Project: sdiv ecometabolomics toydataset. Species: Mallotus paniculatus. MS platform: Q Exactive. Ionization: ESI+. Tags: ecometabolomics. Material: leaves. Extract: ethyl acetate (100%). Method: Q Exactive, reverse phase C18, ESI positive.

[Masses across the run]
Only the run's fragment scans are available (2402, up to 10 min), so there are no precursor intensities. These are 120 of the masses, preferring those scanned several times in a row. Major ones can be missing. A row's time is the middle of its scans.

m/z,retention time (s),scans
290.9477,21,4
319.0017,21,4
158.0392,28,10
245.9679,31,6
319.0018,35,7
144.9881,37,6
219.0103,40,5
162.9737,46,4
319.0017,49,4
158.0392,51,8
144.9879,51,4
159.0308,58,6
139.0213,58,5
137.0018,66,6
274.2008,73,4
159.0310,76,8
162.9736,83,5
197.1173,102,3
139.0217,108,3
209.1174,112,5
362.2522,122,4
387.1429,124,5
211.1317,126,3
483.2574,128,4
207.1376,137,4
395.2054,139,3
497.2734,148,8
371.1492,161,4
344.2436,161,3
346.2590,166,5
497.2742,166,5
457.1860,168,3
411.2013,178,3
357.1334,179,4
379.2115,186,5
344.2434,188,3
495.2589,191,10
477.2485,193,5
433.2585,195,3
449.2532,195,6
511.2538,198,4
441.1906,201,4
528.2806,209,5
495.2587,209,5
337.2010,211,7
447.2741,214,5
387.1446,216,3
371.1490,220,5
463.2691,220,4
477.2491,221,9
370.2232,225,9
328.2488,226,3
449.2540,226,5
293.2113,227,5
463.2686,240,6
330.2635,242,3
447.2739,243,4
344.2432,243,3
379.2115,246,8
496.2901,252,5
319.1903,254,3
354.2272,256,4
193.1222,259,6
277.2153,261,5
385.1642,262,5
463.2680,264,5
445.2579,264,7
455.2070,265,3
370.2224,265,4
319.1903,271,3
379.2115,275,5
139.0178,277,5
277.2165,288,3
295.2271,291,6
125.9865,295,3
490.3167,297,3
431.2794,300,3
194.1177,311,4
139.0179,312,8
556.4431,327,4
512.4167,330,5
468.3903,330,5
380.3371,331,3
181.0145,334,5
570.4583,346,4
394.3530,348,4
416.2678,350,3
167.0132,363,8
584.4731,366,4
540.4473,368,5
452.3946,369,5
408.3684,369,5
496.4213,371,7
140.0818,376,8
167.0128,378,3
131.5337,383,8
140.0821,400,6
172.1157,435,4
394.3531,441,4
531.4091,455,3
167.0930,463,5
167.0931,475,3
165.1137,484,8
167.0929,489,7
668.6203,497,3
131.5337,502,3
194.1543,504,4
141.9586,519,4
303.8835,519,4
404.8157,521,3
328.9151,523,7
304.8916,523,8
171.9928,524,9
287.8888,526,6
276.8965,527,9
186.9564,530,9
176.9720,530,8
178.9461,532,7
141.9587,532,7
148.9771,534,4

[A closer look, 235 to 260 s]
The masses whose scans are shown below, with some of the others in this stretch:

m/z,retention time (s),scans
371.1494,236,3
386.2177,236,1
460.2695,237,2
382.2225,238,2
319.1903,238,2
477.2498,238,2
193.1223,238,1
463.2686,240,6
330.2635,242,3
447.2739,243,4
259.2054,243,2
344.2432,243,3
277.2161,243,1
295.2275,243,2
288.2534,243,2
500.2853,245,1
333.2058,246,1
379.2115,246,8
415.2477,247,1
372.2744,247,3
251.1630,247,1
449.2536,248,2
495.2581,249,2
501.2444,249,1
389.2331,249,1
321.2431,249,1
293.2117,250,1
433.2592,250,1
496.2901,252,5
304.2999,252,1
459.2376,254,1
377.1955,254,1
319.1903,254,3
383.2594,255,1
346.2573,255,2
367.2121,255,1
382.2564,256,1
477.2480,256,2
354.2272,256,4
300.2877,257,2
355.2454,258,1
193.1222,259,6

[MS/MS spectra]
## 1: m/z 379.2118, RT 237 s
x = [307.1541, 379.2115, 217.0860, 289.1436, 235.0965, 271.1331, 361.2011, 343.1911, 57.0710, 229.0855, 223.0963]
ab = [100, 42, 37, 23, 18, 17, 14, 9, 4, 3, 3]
C21H31O6+; most likely C21H30O6 as [M+H]+. No structure assigned.
Annotated peaks: 379.2115 = precursor; 361.2011 = C21H29O5+; 343.1911 = C21H27O4+; 307.1541 = C17H23O5+; 289.1436 = C17H21O4+; 235.0965 = C13H15O4+; 217.0860 = C13H13O3+

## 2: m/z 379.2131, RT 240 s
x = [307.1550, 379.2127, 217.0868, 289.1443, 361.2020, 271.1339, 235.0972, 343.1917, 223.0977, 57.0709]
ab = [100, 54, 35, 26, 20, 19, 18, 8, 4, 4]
C21H31O6+; most likely C21H30O6 as [M+H]+. No structure assigned.
Annotated peaks: 379.2127 = precursor; 361.2020 = C21H29O5+; 343.1917 = C21H27O4+; 307.1550 = C17H23O5+; 289.1443 = C17H21O4+; 235.0972 = C13H15O4+; 217.0868 = C13H13O3+

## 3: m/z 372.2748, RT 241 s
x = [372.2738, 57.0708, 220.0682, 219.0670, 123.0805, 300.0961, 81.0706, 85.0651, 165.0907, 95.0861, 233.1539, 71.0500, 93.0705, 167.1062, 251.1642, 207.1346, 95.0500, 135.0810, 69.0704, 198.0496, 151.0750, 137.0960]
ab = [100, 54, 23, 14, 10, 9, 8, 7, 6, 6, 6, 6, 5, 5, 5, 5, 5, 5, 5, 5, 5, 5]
Ion formula probably C20H38NO5+.
Annotated peaks: 372.2738 = precursor; 167.1062 = C10H15O2+; 165.0907 = C10H13O2+; 151.0750 = C9H11O2+; 137.0960 = C9H13O+; 135.0810 = C9H11O+; 123.0805 = C8H11O+; 95.0861 = C7H11+; 95.0500 = C6H7O+; 93.0705 = C7H9+; 85.0651 = C5H9O+; 81.0706 = C6H9+; 71.0500 = C4H7O+; 69.0704 = C5H9+; 57.0708 = C4H9+

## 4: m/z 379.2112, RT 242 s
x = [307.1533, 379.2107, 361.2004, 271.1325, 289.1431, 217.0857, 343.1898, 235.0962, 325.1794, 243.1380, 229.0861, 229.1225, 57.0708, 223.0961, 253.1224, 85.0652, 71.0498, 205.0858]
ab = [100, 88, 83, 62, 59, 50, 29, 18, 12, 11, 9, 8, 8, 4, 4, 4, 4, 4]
The ion is C21H31O6+.
Annotated peaks: 379.2107 = precursor; 361.2004 = C21H29O5+; 343.1898 = C21H27O4+; 325.1794 = C21H25O3+; 307.1533 = C17H23O5+; 289.1431 = C17H21O4+; 243.1380 = C16H19O2+; 235.0962 = C13H15O4+; 229.1225 = C15H17O2+; 223.0961 = C12H15O4+; 217.0857 = C13H13O3+; 57.0708 = C4H9+

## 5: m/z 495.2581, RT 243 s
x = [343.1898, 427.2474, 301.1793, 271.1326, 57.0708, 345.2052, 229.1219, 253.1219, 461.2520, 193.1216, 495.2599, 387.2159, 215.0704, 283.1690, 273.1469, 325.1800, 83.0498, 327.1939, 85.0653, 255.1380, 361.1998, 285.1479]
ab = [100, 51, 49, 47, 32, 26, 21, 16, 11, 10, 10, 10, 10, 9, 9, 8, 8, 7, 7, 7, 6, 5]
Ion formula probably C26H39O9+. Another ion of the same compound would help confirm this.
Annotated peaks: 495.2599 = precursor; 387.2159 = C23H31O5+; 361.1998 = C21H29O5+; 345.2052 = C21H29O4+; 343.1898 = C21H27O4+; 301.1793 = C19H25O3+; 285.1479 = C18H21O3+; 283.1690 = C19H23O2+; 271.1326 = C17H19O3+; 255.1380 = C17H19O2+; 253.1219 = C17H17O2+; 229.1219 = C15H17O2+; 215.0704 = C13H11O3+; 193.1216 = C12H17O2+; 85.0653 = C5H9O+; 83.0498 = C5H7O+; 57.0708 = C4H9+

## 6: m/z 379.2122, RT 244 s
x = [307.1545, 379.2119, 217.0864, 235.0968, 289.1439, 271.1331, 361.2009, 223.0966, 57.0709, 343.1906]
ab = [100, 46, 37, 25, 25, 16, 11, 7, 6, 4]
The ion is C21H31O6+.
Annotated peaks: 379.2119 = precursor; 361.2009 = C21H29O5+; 307.1545 = C17H23O5+; 289.1439 = C17H21O4+; 235.0968 = C13H15O4+; 223.0966 = C12H15O4+; 217.0864 = C13H13O3+; 57.0709 = C4H9+

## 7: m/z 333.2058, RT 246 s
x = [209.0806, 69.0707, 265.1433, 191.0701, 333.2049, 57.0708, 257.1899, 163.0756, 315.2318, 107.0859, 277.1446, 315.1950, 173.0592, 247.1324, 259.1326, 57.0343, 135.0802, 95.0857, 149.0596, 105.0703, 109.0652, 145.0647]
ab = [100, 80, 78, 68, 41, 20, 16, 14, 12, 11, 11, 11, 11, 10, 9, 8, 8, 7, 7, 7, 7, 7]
The ion is C20H29O4+.
Annotated peaks: 333.2049 = precursor; 315.1950 = C20H27O3+; 277.1446 = C16H21O4+; 265.1433 = C15H21O4+; 259.1326 = C16H19O3+; 257.1899 = C18H25O+; 247.1324 = C15H19O3+; 209.0806 = C11H13O4+; 191.0701 = C11H11O3+; 173.0592 = C11H9O2+; 163.0756 = C10H11O2+; 149.0596 = C9H9O2+; 145.0647 = C10H9O+; 135.0802 = C9H11O+; 109.0652 = C7H9O+; 107.0859 = C8H11+; 105.0703 = C8H9+; 95.0857 = C7H11+; 69.0707 = C5H9+; 57.0708 = C4H9+; 57.0343 = C3H5O+

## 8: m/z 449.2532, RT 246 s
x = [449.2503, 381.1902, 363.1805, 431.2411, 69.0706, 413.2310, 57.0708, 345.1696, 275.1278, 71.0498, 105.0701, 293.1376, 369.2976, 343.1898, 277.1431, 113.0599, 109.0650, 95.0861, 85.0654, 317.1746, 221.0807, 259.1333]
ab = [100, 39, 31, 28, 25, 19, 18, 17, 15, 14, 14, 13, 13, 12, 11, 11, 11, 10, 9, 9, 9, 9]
Precursor loses C5H8 to 381.1902, SO3 to 369.2976. By mass alone: 105.0701 C8H9+, 95.0861 C7H11+, 85.0654 C5H9O+, 71.0498 C4H7O+, 69.0706 C5H9+, 57.0708 C4H9+.

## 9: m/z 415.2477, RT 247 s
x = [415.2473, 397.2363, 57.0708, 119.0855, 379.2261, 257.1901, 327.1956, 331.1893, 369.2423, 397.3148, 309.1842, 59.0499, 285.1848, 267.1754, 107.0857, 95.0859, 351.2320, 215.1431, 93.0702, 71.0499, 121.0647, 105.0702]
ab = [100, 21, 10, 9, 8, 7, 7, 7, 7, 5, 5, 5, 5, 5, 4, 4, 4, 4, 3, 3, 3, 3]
The ion is C25H35O5+.
Annotated peaks: 415.2473 = precursor; 397.2363 = C25H33O4+; 379.2261 = C25H31O3+; 369.2423 = C24H33O3+; 351.2320 = C24H31O2+; 331.1893 = C20H27O4+; 327.1956 = C21H27O3+; 309.1842 = C21H25O2+; 285.1848 = C19H25O2+; 267.1754 = C19H23O+; 257.1901 = C18H25O+; 215.1431 = C15H19O+; 121.0647 = C8H9O+; 119.0855 = C9H11+; 107.0857 = C8H11+; 105.0702 = C8H9+; 95.0859 = C7H11+; 93.0702 = C7H9+; 71.0499 = C4H7O+; 59.0499 = C3H7O+; 57.0708 = C4H9+

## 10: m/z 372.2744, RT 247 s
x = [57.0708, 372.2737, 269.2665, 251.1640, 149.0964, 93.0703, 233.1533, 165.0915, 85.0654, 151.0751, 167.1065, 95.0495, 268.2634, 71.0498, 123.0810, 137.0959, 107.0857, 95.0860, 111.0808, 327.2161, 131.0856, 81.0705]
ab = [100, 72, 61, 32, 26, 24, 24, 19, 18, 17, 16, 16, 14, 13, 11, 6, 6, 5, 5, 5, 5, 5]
Ion formula probably C20H38NO5+.
Annotated peaks: 372.2737 = precursor; 327.2161 = C18H31O5+; 268.2634 = C17H34NO+; 167.1065 = C10H15O2+; 165.0915 = C10H13O2+; 151.0751 = C9H11O2+; 149.0964 = C10H13O+; 137.0959 = C9H13O+; 131.0856 = C10H11+; 123.0810 = C8H11O+; 111.0808 = C7H11O+; 107.0857 = C8H11+; 95.0860 = C7H11+; 95.0495 = C6H7O+; 93.0703 = C7H9+; 85.0654 = C5H9O+; 81.0705 = C6H9+; 71.0498 = C4H7O+; 57.0708 = C4H9+

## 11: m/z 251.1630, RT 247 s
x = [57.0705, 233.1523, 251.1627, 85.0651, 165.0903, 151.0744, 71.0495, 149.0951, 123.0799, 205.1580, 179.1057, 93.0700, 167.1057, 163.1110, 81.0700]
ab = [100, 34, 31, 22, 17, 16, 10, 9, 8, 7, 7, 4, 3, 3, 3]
Precursor loses H2O to 233.1523. By mass alone: 71.0495 C4H7O+, 57.0705 C4H9+.

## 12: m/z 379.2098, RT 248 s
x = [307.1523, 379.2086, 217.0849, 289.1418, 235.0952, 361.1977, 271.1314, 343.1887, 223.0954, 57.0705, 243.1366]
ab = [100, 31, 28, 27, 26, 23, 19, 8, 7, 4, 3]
Candidate ion formulas, none certain: C19H32NaO6+ 0.22.

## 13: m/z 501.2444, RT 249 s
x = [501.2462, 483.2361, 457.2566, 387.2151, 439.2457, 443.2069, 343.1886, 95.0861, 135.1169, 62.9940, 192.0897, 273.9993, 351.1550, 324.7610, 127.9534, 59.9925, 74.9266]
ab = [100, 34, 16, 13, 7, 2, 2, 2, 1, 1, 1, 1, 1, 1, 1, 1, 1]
The ion is C26H38NaO8+. Another ion of the same compound would help confirm this.
Annotated peaks: 501.2462 = precursor; 483.2361 = C26H36NaO7+; 457.2566 = C25H38NaO6+; 439.2457 = C25H36NaO5+; 387.2151 = C21H32NaO5+; 343.1886 = C19H28NaO4+; 135.1169 = C10H15+; 95.0861 = C7H11+

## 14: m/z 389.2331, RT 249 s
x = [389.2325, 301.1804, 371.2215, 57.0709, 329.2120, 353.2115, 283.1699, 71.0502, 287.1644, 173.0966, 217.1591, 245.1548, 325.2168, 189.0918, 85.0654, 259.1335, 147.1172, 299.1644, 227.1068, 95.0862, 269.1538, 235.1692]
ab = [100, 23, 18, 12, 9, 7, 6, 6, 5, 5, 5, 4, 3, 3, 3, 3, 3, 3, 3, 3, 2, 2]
The ion is C23H33O5+.
Annotated peaks: 389.2325 = precursor; 371.2215 = C23H31O4+; 353.2115 = C23H29O3+; 329.2120 = C21H29O3+; 325.2168 = C22H29O2+; 301.1804 = C19H25O3+; 299.1644 = C19H23O3+; 287.1644 = C18H23O3+; 283.1699 = C19H23O2+; 269.1538 = C18H21O2+; 259.1335 = C16H19O3+; 245.1548 = C16H21O2+; 235.1692 = C15H23O2+; 227.1068 = C15H15O2+; 217.1591 = C15H21O+; 189.0918 = C12H13O2+; 173.0966 = C12H13O+; 147.1172 = C11H15+; 95.0862 = C7H11+; 85.0654 = C5H9O+; 71.0502 = C4H7O+; 57.0709 = C4H9+

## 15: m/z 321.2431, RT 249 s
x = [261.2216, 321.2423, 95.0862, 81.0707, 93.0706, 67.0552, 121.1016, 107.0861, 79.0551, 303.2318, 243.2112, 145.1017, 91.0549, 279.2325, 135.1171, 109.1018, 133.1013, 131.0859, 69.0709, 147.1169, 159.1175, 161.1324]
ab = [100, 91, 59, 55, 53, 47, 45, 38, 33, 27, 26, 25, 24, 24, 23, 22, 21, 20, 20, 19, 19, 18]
The ion is C20H33O3+.
Annotated peaks: 321.2423 = precursor; 303.2318 = C20H31O2+; 279.2325 = C18H31O2+; 261.2216 = C18H29O+; 243.2112 = C18H27+; 161.1324 = C12H17+; 159.1175 = C12H15+; 147.1169 = C11H15+; 145.1017 = C11H13+; 135.1171 = C10H15+; 133.1013 = C10H13+; 131.0859 = C10H11+; 121.1016 = C9H13+; 109.1018 = C8H13+; 107.0861 = C8H11+; 95.0862 = C7H11+; 93.0706 = C7H9+; 91.0549 = C7H7+; 81.0707 = C6H9+; 79.0551 = C6H7+; 69.0709 = C5H9+; 67.0552 = C5H7+

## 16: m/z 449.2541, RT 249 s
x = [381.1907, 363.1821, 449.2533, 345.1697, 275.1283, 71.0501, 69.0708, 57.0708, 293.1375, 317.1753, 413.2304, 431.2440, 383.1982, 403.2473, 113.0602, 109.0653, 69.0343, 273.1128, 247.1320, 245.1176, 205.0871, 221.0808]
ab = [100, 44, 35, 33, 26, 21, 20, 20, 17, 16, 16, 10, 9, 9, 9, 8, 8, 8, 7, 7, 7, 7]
C25H37O7+; most likely C25H36O7 as [M+H]+. No structure assigned.
Annotated peaks: 449.2533 = precursor; 431.2440 = C25H35O6+; 403.2473 = C24H35O5+; 381.1907 = C20H29O7+; 363.1821 = C20H27O6+; 345.1697 = C20H25O5+; 317.1753 = C19H25O4+; 293.1375 = C16H21O5+; 275.1283 = C16H19O4+; 273.1128 = C16H17O4+; 245.1176 = C15H17O3+; 221.0808 = C12H13O4+; 205.0871 = C12H13O3+; 113.0602 = C6H9O2+; 109.0653 = C7H9O+; 71.0501 = C4H7O+; 69.0708 = C5H9+; 69.0343 = C4H5O+; 57.0708 = C4H9+

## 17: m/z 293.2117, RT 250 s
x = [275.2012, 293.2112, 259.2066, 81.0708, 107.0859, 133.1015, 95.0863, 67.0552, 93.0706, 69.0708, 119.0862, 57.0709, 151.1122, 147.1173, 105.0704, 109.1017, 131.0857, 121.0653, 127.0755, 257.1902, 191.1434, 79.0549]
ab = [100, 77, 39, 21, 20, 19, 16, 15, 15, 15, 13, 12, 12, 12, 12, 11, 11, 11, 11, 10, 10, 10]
The ion is C18H29O3+. Likely class: Fatty Acyls.
Annotated peaks: 293.2112 = precursor; 275.2012 = C18H27O2+; 257.1902 = C18H25O+; 191.1434 = C13H19O+; 151.1122 = C10H15O+; 147.1173 = C11H15+; 133.1015 = C10H13+; 131.0857 = C10H11+; 127.0755 = C7H11O2+; 121.0653 = C8H9O+; 119.0862 = C9H11+; 109.1017 = C8H13+; 107.0859 = C8H11+; 105.0704 = C8H9+; 95.0863 = C7H11+; 93.0706 = C7H9+; 81.0708 = C6H9+; 79.0549 = C6H7+; 69.0708 = C5H9+; 67.0552 = C5H7+; 57.0709 = C4H9+

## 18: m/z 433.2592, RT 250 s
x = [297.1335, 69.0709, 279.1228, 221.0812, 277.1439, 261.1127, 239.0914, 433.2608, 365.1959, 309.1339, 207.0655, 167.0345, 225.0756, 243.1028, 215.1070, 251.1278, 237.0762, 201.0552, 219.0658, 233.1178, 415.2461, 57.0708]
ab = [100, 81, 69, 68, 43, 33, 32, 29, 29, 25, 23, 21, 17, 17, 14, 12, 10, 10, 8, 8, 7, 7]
C25H37O6+; most likely C25H36O6 as [M+H]+. No structure assigned.
Annotated peaks: 433.2608 = precursor; 365.1959 = C20H29O6+; 309.1339 = C16H21O6+; 297.1335 = C15H21O6+; 279.1228 = C15H19O5+; 277.1439 = C16H21O4+; 261.1127 = C15H17O4+; 251.1278 = C14H19O4+; 243.1028 = C15H15O3+; 239.0914 = C12H15O5+; 237.0762 = C12H13O5+; 233.1178 = C14H17O3+; 225.0756 = C11H13O5+; 221.0812 = C12H13O4+; 219.0658 = C12H11O4+; 215.1070 = C14H15O2+; 207.0655 = C11H11O4+; 201.0552 = C12H9O3+; 167.0345 = C8H7O4+; 69.0709 = C5H9+; 57.0708 = C4H9+

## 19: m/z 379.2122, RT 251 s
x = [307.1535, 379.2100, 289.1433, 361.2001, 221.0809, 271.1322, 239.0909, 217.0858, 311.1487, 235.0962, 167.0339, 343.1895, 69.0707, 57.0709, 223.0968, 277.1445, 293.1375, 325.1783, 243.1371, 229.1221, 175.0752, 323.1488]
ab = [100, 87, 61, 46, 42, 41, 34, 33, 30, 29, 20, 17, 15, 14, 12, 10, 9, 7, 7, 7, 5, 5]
C21H31O6+; most likely C21H30O6 as [M+H]+. No structure assigned.
Annotated peaks: 379.2100 = precursor; 361.2001 = C21H29O5+; 343.1895 = C21H27O4+; 323.1488 = C17H23O6+; 311.1487 = C16H23O6+; 307.1535 = C17H23O5+; 293.1375 = C16H21O5+; 289.1433 = C17H21O4+; 277.1445 = C16H21O4+; 243.1371 = C16H19O2+; 239.0909 = C12H15O5+; 235.0962 = C13H15O4+; 229.1221 = C15H17O2+; 223.0968 = C12H15O4+; 221.0809 = C12H13O4+; 217.0858 = C13H13O3+; 175.0752 = C11H11O2+; 167.0339 = C8H7O4+; 69.0707 = C5H9+; 57.0709 = C4H9+

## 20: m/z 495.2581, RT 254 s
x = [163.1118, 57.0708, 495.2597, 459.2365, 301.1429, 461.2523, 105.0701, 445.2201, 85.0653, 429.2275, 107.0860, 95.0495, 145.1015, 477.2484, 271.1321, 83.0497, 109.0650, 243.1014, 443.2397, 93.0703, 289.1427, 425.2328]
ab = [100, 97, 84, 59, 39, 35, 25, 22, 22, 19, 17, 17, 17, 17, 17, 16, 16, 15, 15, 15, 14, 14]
Ion formula probably C26H39O9+. Another ion of the same compound would help confirm this.
Annotated peaks: 495.2597 = precursor; 477.2484 = C26H37O8+; 459.2365 = C26H35O7+; 429.2275 = C25H33O6+; 301.1429 = C18H21O4+; 289.1427 = C17H21O4+; 271.1321 = C17H19O3+; 243.1014 = C15H15O3+; 163.1118 = C11H15O+; 145.1015 = C11H13+; 109.0650 = C7H9O+; 107.0860 = C8H11+; 105.0701 = C8H9+; 95.0495 = C6H7O+; 93.0703 = C7H9+; 85.0653 = C5H9O+; 83.0497 = C5H7O+; 57.0708 = C4H9+

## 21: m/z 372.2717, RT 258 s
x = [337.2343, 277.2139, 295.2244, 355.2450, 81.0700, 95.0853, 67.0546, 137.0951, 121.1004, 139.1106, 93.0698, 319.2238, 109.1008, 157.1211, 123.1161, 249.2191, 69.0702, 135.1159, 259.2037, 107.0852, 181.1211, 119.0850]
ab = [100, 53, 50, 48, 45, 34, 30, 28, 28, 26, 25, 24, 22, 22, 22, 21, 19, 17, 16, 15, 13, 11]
Precursor loses NH3 to 355.2450, H2O + NH3 to 337.2343. By mass alone: 119.0850 C9H11+, 109.1008 C8H13+, 107.0852 C8H11+, 95.0853 C7H11+, 93.0698 C7H9+, 81.0700 C6H9+, 69.0702 C5H9+, 67.0546 C5H7+.

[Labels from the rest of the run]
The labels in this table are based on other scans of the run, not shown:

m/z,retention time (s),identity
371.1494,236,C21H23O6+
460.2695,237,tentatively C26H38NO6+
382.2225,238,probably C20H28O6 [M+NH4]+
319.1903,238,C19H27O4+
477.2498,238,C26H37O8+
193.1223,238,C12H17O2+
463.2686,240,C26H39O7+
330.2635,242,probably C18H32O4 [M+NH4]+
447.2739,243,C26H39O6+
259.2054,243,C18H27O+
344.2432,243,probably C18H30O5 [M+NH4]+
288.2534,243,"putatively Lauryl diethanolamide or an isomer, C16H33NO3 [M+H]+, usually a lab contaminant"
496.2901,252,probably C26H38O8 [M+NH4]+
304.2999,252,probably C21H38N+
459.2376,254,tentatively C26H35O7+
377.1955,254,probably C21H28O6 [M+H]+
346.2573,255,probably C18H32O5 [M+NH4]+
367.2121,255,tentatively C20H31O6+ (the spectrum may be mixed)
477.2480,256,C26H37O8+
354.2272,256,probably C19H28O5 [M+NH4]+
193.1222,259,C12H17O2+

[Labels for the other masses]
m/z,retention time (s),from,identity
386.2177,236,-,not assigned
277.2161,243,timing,probably [M+H-2H2O]+ of the molecule that gives 330.2635 (C18H32O4)
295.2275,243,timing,probably [M+H-H2O]+ of the molecule that gives 330.2635 (C18H32O4)
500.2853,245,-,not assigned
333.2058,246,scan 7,C20H29O4+
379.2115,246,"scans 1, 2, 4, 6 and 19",probably C21H30O6 [M+H]+
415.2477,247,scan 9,C25H35O5+
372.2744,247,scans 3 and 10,tentatively C20H38NO5+
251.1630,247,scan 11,not assigned
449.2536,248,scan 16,probably C25H36O7 [M+H]+
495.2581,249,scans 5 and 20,tentatively C26H39O9+
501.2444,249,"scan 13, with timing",probably [M+Na]+ of the molecule that gives 496.2901 (C26H38O8)
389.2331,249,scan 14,C23H33O5+
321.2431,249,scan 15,C20H33O3+
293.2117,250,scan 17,C18H29O3+
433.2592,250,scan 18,probably C25H36O6 [M+H]+
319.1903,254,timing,probably [M+H-H2O]+ of the molecule that gives 354.2272 (C19H28O5)
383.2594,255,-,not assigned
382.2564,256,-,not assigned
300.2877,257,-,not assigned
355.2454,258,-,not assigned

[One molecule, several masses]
- At 242 s, 3 masses probably come from one molecule, C18H32O4: 330.2635 [M+NH4]+, 295.2275 [M+H-H2O]+ and 277.2161 [M+H-2H2O]+.
- At 252 s, 2 masses probably come from one molecule, C26H38O8: 496.2901 [M+NH4]+ and 501.2444 [M+Na]+.
- At 256 s, 2 masses probably come from one molecule, C19H28O5: 354.2272 [M+NH4]+ and 319.1903 [M+H-H2O]+.